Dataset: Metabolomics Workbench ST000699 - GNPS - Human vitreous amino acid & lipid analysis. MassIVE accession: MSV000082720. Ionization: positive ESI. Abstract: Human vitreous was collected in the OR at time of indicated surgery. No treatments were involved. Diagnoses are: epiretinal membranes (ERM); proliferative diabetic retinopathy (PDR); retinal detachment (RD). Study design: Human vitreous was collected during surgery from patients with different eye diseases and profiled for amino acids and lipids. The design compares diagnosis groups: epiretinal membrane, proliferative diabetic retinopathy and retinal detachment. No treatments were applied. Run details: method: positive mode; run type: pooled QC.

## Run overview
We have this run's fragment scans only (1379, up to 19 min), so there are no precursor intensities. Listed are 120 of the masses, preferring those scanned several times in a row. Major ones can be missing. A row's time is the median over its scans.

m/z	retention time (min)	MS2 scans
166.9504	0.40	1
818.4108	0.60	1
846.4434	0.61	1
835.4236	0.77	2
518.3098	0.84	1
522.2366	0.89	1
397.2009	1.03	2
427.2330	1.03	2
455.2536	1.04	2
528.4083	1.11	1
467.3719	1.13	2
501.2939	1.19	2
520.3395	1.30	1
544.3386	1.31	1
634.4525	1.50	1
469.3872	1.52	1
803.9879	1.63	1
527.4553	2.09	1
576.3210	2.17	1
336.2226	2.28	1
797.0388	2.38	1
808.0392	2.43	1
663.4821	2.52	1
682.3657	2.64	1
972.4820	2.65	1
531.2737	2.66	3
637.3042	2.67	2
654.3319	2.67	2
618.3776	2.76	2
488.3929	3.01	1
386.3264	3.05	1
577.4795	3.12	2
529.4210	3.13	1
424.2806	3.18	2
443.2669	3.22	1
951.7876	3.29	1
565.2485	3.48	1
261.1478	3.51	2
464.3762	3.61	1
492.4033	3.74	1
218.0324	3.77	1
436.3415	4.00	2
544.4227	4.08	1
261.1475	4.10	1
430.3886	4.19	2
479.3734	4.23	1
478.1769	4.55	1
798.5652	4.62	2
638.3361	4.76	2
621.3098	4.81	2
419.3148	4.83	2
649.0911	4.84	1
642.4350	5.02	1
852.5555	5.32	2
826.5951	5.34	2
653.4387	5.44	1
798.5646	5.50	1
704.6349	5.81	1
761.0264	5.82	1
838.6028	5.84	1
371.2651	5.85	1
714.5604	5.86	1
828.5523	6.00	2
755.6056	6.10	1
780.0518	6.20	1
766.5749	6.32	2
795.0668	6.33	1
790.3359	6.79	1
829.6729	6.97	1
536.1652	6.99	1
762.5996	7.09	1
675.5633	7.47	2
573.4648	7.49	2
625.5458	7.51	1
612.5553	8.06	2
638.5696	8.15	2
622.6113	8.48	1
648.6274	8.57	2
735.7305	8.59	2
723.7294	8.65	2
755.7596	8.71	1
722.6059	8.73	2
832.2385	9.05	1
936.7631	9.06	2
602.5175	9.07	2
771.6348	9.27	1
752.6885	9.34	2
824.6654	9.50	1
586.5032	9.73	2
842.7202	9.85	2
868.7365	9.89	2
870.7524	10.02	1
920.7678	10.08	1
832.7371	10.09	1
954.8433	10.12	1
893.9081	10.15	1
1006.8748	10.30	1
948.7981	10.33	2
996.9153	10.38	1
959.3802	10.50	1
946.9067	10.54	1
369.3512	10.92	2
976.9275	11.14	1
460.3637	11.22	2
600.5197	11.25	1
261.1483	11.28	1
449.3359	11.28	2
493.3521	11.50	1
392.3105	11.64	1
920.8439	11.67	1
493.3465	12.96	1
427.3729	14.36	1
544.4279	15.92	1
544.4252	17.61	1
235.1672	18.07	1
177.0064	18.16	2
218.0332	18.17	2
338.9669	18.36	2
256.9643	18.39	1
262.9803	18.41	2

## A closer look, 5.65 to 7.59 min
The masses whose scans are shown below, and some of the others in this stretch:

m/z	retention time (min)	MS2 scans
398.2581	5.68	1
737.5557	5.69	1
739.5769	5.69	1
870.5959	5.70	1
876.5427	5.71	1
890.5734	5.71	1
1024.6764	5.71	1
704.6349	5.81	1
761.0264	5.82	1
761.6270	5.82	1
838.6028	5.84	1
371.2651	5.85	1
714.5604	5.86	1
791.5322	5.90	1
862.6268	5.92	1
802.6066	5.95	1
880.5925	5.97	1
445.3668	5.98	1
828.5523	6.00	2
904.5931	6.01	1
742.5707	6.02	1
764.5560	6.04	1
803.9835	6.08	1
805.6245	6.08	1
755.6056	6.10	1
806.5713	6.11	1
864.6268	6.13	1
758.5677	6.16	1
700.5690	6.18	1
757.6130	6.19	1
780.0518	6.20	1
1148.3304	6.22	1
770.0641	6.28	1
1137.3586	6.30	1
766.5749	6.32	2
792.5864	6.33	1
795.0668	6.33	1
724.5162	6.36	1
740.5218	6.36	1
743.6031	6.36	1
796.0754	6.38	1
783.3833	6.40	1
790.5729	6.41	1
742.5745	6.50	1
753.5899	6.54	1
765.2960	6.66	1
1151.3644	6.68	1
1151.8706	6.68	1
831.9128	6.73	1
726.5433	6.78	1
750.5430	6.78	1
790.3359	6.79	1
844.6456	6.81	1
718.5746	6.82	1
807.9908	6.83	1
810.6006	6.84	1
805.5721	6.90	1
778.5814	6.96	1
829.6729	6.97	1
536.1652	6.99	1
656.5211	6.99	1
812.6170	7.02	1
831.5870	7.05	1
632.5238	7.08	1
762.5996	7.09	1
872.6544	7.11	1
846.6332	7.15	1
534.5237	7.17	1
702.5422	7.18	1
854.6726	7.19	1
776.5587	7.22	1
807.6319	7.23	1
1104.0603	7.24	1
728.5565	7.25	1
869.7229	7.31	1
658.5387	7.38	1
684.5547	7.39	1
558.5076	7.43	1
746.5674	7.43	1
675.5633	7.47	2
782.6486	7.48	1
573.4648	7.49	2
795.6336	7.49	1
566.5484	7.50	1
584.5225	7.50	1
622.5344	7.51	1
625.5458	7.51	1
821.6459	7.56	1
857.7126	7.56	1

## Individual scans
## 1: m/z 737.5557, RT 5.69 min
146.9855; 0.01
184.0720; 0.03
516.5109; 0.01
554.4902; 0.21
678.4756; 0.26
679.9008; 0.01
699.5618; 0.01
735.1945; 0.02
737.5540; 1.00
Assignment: Composition C40H79N2NaO6P+; not identified further.

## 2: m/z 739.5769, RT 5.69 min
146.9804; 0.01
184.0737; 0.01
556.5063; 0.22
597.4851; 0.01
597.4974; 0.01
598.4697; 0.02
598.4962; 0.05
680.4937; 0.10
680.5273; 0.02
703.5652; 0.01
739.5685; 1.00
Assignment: Ion C40H81N2NaO6P+, likely [M+Na]+ of C40H81N2O6P; structure open.

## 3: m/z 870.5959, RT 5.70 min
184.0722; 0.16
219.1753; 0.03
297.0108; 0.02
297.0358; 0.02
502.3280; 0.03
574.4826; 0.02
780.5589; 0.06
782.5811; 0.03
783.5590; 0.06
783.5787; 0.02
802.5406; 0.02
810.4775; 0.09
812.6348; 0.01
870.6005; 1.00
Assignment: Precursor ion composition C51H85NO8P+; no structure assigned.
Peak assignments:
- 219.1753 C15H23O+
- 502.3280 C26H49NO6P+
- 574.4826 C36H64NO4+
- 782.5811 C48H81NO5P+ loss of C3H4O3
- 802.5406 C46H77NO8P+ loss of C5H8
- 870.6005 C51H85NO8P+ (precursor)

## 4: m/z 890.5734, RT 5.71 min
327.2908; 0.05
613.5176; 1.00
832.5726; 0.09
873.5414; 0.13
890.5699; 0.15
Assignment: Level 3: PI 37:4 | C46H81O13P | [M+NH4]+. Sum composition; the individual chains are not resolved.
Peak assignments:
- 327.2908 C20H39O3+
- 613.5176 C40H69O4+
- 832.5726 C44H83NO11P+ loss of C2H2O2
- 890.5699 C46H85NO13P+ (precursor)

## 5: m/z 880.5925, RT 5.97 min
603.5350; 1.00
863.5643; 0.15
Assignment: Ion C45H87NO13P+, likely [M+NH4]+ of C45H83O13P; structure open. Likely class: Glycerophospholipids.
Peak assignments:
- 603.5350 C39H71O4+
- 863.5643 C45H84O13P+ loss of NH3

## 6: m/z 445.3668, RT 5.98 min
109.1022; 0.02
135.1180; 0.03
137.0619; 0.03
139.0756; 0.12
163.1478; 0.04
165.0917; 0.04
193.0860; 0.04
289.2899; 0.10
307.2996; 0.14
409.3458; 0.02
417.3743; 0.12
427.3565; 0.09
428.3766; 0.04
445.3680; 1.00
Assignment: Composition C29H49O3+; not identified further.
Peak assignments:
- 109.1022 C8H13+
- 135.1180 C10H15+
- 139.0756 C8H11O2+
- 163.1478 C12H19+
- 165.0917 C10H13O2+
- 193.0860 C11H13O3+
- 289.2899 C21H37+ loss of C8H12O3
- 307.2996 C21H39O+ loss of C8H10O2
- 409.3458 C29H45O+ loss of 2 H2O
- 417.3743 C28H49O2+ loss of CO
- 427.3565 C29H47O2+ loss of H2O
- 445.3680 C29H49O3+ (precursor)

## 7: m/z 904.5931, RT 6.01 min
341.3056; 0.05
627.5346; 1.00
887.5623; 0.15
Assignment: Ion C47H87NO13P+, likely [M+NH4]+ of C47H83O13P; structure open. Likely class: Glycerophospholipids.
Peak assignments:
- 341.3056 C21H41O3+
- 627.5346 C41H71O4+
- 887.5623 C47H84O13P+ loss of NH3

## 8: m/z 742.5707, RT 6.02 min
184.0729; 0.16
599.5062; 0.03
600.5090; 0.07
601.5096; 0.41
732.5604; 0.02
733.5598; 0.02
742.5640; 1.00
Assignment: Candidate ion formulas, none certain: C42H81NO7P+ 0.52. The first would be C42H80NO7P as [M+H]+. If C42H81NO7P+: fragment formulas: 600.5090 C35H71NO4P+, 599.5062 C39H67O4+, 184.0729 C5H15NO4P+.

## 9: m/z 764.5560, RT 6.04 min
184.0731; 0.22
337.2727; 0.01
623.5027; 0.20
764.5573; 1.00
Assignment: Lipid: PC O-36:6 (C44H78NO7P, [M+H]+).
Peak assignments:
- 184.0731 C5H15NO4P+
- 337.2727 C21H37O3+
- 764.5573 C44H79NO7P+ (precursor)

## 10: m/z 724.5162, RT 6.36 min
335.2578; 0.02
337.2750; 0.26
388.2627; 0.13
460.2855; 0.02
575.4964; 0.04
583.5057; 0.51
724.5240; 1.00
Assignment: Best ion formula, uncertain: C41H73NO7P+. The selected precursor is its M+2 isotope peak.

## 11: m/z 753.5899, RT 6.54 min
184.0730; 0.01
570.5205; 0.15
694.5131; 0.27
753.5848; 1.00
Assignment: Probably SM 36:1;O2, C41H83N2O6P, as [M+Na]+.
Peak assignments:
- 694.5131 C38H74NNaO6P+ loss of C3H9N
- 753.5848 C41H83N2NaO6P+ (precursor)

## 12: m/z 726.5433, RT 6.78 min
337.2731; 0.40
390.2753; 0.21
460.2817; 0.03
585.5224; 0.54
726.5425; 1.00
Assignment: Lipid PE O-36:4 (C41H76NO7P, [M+H]+); chains and positions are not fixed.
Peak assignments:
- 337.2731 C21H37O3+
- 390.2753 C20H41NO4P+
- 460.2817 C23H43NO6P+
- 585.5224 C39H69O3+ loss of C2H8NO4P
- 726.5425 C41H77NO7P+ (precursor)

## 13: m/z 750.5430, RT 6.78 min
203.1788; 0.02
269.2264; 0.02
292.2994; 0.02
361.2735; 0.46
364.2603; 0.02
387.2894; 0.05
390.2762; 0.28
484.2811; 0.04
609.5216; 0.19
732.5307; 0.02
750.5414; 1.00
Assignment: Ion C43H77NO7P+, likely [M+H]+ of C43H76NO7P; structure open. Likely class: Glycerophospholipids.
Peak assignments:
- 203.1788 C15H23+
- 361.2735 C23H37O3+
- 364.2603 C18H39NO4P+
- 387.2894 C25H39O3+
- 390.2762 C20H41NO4P+
- 484.2811 C25H43NO6P+
- 732.5307 C43H75NO6P+ loss of H2O
- 750.5414 C43H77NO7P+ (precursor)

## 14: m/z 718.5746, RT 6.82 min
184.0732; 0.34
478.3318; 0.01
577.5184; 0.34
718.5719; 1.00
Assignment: Level 3: PC O-32:1 | C40H80NO7P | [M+H]+. Sum composition; the individual chains are not resolved.
Peak assignments:
- 184.0732 C5H15NO4P+
- 577.5184 C37H69O4+
- 718.5719 C40H81NO7P+ (precursor)

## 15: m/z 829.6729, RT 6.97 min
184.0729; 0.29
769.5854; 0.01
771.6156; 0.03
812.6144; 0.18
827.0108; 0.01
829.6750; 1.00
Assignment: Best ion formula, uncertain: C47H94N2O7P+.
Peak assignments:
- 184.0729 C5H15NO4P+
- 829.6750 C47H94N2O7P+ (precursor)

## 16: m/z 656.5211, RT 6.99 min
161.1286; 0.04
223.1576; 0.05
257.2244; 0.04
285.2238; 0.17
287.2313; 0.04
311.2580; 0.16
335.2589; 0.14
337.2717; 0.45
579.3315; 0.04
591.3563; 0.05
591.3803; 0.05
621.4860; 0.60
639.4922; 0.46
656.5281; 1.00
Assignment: diacylglycerol; DG 38:7; C41H66O5; [M+NH4]+. Sum composition; the individual chains are not resolved.
Peak assignments:
- 285.2238 C20H29O+
- 311.2580 C19H35O3+
- 335.2589 C21H35O3+
- 621.4860 C41H65O4+ loss of H2O + NH3
- 656.5281 C41H70NO5+ (precursor)

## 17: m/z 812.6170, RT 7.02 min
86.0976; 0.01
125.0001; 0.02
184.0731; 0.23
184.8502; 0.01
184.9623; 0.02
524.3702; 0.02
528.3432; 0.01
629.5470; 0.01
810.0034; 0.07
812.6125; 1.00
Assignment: phosphatidylcholine; PC 38:3; C46H86NO8P; [M+H]+. Sum composition; the individual chains are not resolved.
Peak assignments:
- 125.0001 C2H6O4P+
- 184.0731 C5H15NO4P+
- 524.3702 C26H55NO7P+
- 812.6125 C46H87NO8P+ (precursor)

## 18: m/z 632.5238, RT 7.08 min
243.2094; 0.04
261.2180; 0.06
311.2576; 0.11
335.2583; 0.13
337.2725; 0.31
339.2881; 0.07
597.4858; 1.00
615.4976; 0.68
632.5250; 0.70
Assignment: Ion C39H70NO5+, likely [M+NH4]+ of C39H66O5; structure open. Likely class: Glycerolipids.
Peak assignments:
- 311.2576 C19H35O3+
- 335.2583 C21H35O3+
- 337.2725 C21H37O3+
- 339.2881 C21H39O3+
- 597.4858 C39H65O4+ loss of H2O + NH3
- 615.4976 C39H67O5+ loss of NH3
- 632.5250 C39H70NO5+ (precursor)

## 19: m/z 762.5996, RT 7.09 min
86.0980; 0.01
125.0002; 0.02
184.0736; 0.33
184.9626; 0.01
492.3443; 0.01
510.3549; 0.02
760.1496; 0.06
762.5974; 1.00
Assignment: Lipid: PC 34:0 (C42H84NO8P, [M+H]+).
Peak assignments:
- 125.0002 C2H6O4P+
- 184.0736 C5H15NO4P+
- 510.3549 C25H53NO7P+
- 762.5974 C42H85NO8P+ (precursor)

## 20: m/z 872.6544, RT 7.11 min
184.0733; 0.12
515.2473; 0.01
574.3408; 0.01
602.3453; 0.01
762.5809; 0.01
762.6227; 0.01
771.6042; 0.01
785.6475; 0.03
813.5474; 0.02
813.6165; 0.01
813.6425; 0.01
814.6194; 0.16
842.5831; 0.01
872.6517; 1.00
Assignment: ether phosphatidylcholine; PC O-44:8; C52H90NO7P; [M+H]+. Only the total of carbons and double bonds is known.
Peak assignments:
- 184.0733 C5H15NO4P+
- 762.5809 C45H81NO6P+ loss of C7H10O
- 771.6042 C48H84O5P+ loss of C4H7NO2
- 813.6165 C50H86O6P+ loss of C2H5NO
- 814.6194 C50H87O6P+•
- 872.6517 C52H91NO7P+ (precursor)

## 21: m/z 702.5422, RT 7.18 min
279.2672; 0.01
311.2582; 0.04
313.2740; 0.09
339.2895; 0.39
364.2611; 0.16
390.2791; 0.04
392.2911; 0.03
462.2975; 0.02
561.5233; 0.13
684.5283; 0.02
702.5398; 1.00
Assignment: Ion C39H77NO7P+, likely [M+H]+ of C39H76NO7P; structure open. Likely class: Glycerophospholipids.
Peak assignments:
- 311.2582 C19H35O3+
- 313.2740 C19H37O3+
- 339.2895 C21H39O3+
- 364.2611 C18H39NO4P+
- 390.2791 C20H41NO4P+
- 392.2911 C20H43NO4P+
- 462.2975 C23H45NO6P+
- 561.5233 C37H69O3+ loss of C2H8NO4P
- 702.5398 C39H77NO7P+ (precursor)

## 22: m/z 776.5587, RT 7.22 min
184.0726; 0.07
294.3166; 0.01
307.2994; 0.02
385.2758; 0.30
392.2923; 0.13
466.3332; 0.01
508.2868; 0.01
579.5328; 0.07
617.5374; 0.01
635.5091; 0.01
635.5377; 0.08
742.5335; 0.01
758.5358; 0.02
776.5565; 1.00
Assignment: Composition C45H79NO7P+; not identified further. Likely class: Glycerophospholipids.
Peak assignments:
- 184.0726 C5H15NO4P+
- 307.2994 C21H39O+
- 385.2758 C25H37O3+
- 392.2923 C20H43NO4P+
- 579.5328 C37H71O4+ loss of C8H8NO3P
- 776.5565 C45H79NO7P+ (precursor)

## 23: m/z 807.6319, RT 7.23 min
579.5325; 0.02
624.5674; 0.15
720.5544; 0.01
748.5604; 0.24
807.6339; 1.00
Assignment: Lipid SM 40:2;O2 (C45H89N2O6P, [M+Na]+); chains and positions are not fixed.
Peak assignments:
- 748.5604 C42H80NNaO6P+ loss of C3H9N
- 807.6339 C45H89N2NaO6P+ (precursor)

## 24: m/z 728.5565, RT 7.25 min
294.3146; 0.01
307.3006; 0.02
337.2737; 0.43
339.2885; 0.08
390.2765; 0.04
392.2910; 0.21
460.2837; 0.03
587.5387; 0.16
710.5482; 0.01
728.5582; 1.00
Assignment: Tentatively the lipid PE O-36:3 (C41H78NO7P, [M+H]+).
Peak assignments:
- 307.3006 C21H39O+
- 337.2737 C21H37O3+
- 339.2885 C21H39O3+
- 390.2765 C20H41NO4P+
- 392.2910 C20H43NO4P+
- 460.2837 C23H43NO6P+
- 587.5387 C39H71O3+ loss of C2H8NO4P
- 728.5582 C41H79NO7P+ (precursor)

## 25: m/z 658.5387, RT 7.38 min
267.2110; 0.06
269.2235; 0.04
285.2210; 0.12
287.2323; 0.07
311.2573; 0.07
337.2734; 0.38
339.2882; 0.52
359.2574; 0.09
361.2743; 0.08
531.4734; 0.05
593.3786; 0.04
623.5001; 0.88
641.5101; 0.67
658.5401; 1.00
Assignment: [M+NH4]+ of DG 38:6, C41H68O5 (rule-based lipid annotation).
Peak assignments:
- 267.2110 C20H27+
- 285.2210 C20H29O+
- 311.2573 C19H35O3+
- 337.2734 C21H37O3+
- 339.2882 C21H39O3+
- 359.2574 C23H35O3+
- 361.2743 C23H37O3+
- 623.5001 C41H67O4+ loss of H2O + NH3
- 658.5401 C41H72NO5+ (precursor)

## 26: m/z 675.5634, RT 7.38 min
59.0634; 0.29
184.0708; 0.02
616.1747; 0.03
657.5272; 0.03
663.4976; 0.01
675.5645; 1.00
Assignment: Best ion formula, uncertain: C41H75N2O5+. This ion alone may not settle the call.

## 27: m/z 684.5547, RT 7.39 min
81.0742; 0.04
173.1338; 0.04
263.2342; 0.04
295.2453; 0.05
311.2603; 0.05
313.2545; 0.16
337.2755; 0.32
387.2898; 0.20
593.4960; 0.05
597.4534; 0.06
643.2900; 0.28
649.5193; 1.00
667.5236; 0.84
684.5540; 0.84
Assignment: Level 3: DG 18:2_22:5 | C43H70O5 | [M+NH4]+.
Peak assignments:
- 311.2603 C19H35O3+
- 313.2545 C22H33O+
- 337.2755 C21H37O3+
- 387.2898 C25H39O3+
- 593.4960 C40H65O3+ loss of C3H9NO2
- 597.4534 C38H61O5+ loss of C5H13N
- 649.5193 C43H69O4+ loss of H2O + NH3
- 684.5540 C43H74NO5+ (precursor)

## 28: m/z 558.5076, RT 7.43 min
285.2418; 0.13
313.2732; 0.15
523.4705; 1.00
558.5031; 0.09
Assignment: Best ion formula, uncertain: C33H68NO5+.
Peak assignments:
- 285.2418 C17H33O3+
- 313.2732 C19H37O3+
- 523.4705 C33H63O4+ loss of H2O + NH3

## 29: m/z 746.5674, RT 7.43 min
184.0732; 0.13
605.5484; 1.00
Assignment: Composition C41H81NO8P+; not identified further. Likely class: Glycerophospholipids.
Peak assignments:
- 184.0732 C5H15NO4P+
- 605.5484 C39H73O4+ loss of C2H8NO4P

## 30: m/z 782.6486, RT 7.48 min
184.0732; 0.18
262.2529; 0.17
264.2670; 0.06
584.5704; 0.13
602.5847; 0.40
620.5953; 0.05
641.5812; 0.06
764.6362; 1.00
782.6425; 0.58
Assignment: Ion C46H88NO8+, likely [M+H]+ of C46H87NO8; structure open.
Peak assignments:
- 262.2529 C18H32N+
- 602.5847 C40H76NO2+ loss of C6H12O6
- 620.5953 C40H78NO3+ loss of C6H10O5
- 764.6362 C46H86NO7+ loss of H2O

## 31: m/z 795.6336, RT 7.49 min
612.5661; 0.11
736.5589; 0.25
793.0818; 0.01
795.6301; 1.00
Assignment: Ion C44H89N2NaO6P+, likely [M+Na]+ of C44H89N2O6P; structure open. Likely class: Sphingolipids.
Peak assignments:
- 736.5589 C41H80NNaO6P+ loss of C3H9N
- 795.6301 C44H89N2NaO6P+ (precursor)

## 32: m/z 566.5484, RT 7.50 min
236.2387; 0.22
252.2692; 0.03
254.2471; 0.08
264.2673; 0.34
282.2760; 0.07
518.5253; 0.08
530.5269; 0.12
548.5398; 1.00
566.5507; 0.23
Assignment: Ion C36H72NO3+, likely [M+H]+ of C36H71NO3; structure open. Likely class: Sphingolipids.
Peak assignments:
- 236.2387 C16H30N+
- 254.2471 C16H32NO+
- 264.2673 C18H34N+
- 530.5269 C36H68NO+ loss of 2 H2O
- 548.5398 C36H70NO2+ loss of H2O
- 566.5507 C36H72NO3+ (precursor)

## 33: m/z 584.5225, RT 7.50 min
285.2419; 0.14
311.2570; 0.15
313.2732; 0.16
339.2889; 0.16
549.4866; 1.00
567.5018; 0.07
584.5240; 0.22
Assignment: Ion C35H70NO5+, likely [M+NH4]+ of C35H66O5; structure open.
Peak assignments:
- 285.2419 C17H33O3+
- 311.2570 C19H35O3+
- 313.2732 C19H37O3+
- 339.2889 C21H39O3+
- 549.4866 C35H65O4+ loss of H2O + NH3
- 567.5018 C35H67O5+ loss of NH3
- 584.5240 C35H70NO5+ (precursor)

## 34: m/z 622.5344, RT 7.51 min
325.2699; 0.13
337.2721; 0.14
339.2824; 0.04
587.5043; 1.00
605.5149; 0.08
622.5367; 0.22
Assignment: Best ion formula, uncertain: C38H72NO5+.
Peak assignments:
- 337.2721 C21H37O3+
- 587.5043 C38H67O4+ loss of H2O + NH3
- 605.5149 C38H69O5+ loss of NH3
- 622.5367 C38H72NO5+ (precursor)

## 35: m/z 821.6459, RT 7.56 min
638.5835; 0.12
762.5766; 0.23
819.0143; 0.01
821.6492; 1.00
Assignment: Ion C46H91N2NaO6P+, likely [M+Na]+ of C46H91N2O6P; structure open.
Peak assignments:
- 762.5766 C43H82NNaO6P+ loss of C3H9N
- 821.6492 C46H91N2NaO6P+ (precursor)

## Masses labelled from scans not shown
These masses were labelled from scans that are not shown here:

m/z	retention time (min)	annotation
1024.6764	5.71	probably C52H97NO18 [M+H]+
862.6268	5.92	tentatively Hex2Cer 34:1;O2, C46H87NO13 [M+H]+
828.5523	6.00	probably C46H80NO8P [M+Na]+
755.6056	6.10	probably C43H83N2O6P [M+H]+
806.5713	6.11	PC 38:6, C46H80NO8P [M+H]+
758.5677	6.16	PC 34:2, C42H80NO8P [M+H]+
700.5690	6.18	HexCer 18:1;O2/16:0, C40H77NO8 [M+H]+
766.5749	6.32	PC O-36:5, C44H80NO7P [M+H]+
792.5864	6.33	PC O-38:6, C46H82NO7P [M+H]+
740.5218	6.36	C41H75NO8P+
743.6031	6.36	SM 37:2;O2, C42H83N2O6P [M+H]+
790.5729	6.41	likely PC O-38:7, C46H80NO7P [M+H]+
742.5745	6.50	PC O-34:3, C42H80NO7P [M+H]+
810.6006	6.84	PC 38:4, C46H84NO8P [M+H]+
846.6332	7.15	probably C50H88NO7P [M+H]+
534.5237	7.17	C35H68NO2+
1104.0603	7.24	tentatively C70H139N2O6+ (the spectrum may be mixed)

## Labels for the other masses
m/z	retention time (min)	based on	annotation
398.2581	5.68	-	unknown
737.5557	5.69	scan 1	probably C40H79N2NaO6P+
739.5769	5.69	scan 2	probably C40H81N2O6P [M+Na]+
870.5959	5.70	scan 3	C51H85NO8P+
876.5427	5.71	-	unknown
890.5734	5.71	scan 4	PI 37:4, C46H81O13P [M+NH4]+
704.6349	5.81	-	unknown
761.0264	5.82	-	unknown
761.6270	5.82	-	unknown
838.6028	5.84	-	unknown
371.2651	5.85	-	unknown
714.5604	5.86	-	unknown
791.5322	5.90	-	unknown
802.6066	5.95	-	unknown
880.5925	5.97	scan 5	probably C45H83O13P [M+NH4]+
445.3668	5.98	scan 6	C29H49O3+
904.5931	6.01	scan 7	probably C47H83O13P [M+NH4]+
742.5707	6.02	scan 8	unknown
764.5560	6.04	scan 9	PC O-36:6, C44H78NO7P [M+H]+
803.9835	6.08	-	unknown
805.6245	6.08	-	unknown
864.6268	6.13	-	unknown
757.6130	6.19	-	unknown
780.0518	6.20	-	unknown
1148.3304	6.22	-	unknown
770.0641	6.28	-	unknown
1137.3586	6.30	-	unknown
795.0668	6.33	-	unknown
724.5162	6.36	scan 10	perhaps an isotope peak of C41H73NO7P+
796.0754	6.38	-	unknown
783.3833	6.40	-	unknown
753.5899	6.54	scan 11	likely SM 36:1;O2, C41H83N2O6P [M+Na]+
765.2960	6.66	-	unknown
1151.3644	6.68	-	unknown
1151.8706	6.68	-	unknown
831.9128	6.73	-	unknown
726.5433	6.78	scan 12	PE O-36:4, C41H76NO7P [M+H]+
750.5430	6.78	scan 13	probably C43H76NO7P [M+H]+
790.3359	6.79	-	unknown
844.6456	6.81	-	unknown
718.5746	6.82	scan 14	PC O-32:1, C40H80NO7P [M+H]+
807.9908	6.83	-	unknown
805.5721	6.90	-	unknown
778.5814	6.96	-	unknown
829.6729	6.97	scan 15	tentatively C47H94N2O7P+
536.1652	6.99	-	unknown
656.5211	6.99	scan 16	DG 38:7, C41H66O5 [M+NH4]+
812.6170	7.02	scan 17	PC 38:3, C46H86NO8P [M+H]+
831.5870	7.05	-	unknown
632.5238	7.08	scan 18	probably C39H66O5 [M+NH4]+
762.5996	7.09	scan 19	PC 34:0, C42H84NO8P [M+H]+
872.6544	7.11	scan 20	PC O-44:8, C52H90NO7P [M+H]+
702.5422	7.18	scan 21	probably C39H76NO7P [M+H]+
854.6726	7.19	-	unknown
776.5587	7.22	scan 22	C45H79NO7P+
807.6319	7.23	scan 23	SM 40:2;O2, C45H89N2O6P [M+Na]+
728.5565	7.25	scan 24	tentatively PE O-36:3, C41H78NO7P [M+H]+
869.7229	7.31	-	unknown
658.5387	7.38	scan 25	DG 38:6, C41H68O5 [M+NH4]+
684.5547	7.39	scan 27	DG 18:2_22:5, C43H70O5 [M+NH4]+
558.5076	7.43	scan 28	tentatively C33H68NO5+
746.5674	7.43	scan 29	C41H81NO8P+
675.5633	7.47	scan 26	tentatively C41H75N2O5+
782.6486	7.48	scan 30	probably C46H87NO8 [M+H]+
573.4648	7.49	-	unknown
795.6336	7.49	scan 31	probably C44H89N2O6P [M+Na]+
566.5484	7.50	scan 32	probably C36H71NO3 [M+H]+
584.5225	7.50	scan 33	probably C35H66O5 [M+NH4]+
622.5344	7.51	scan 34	tentatively C38H72NO5+
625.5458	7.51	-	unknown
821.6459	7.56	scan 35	probably C46H91N2O6P [M+Na]+
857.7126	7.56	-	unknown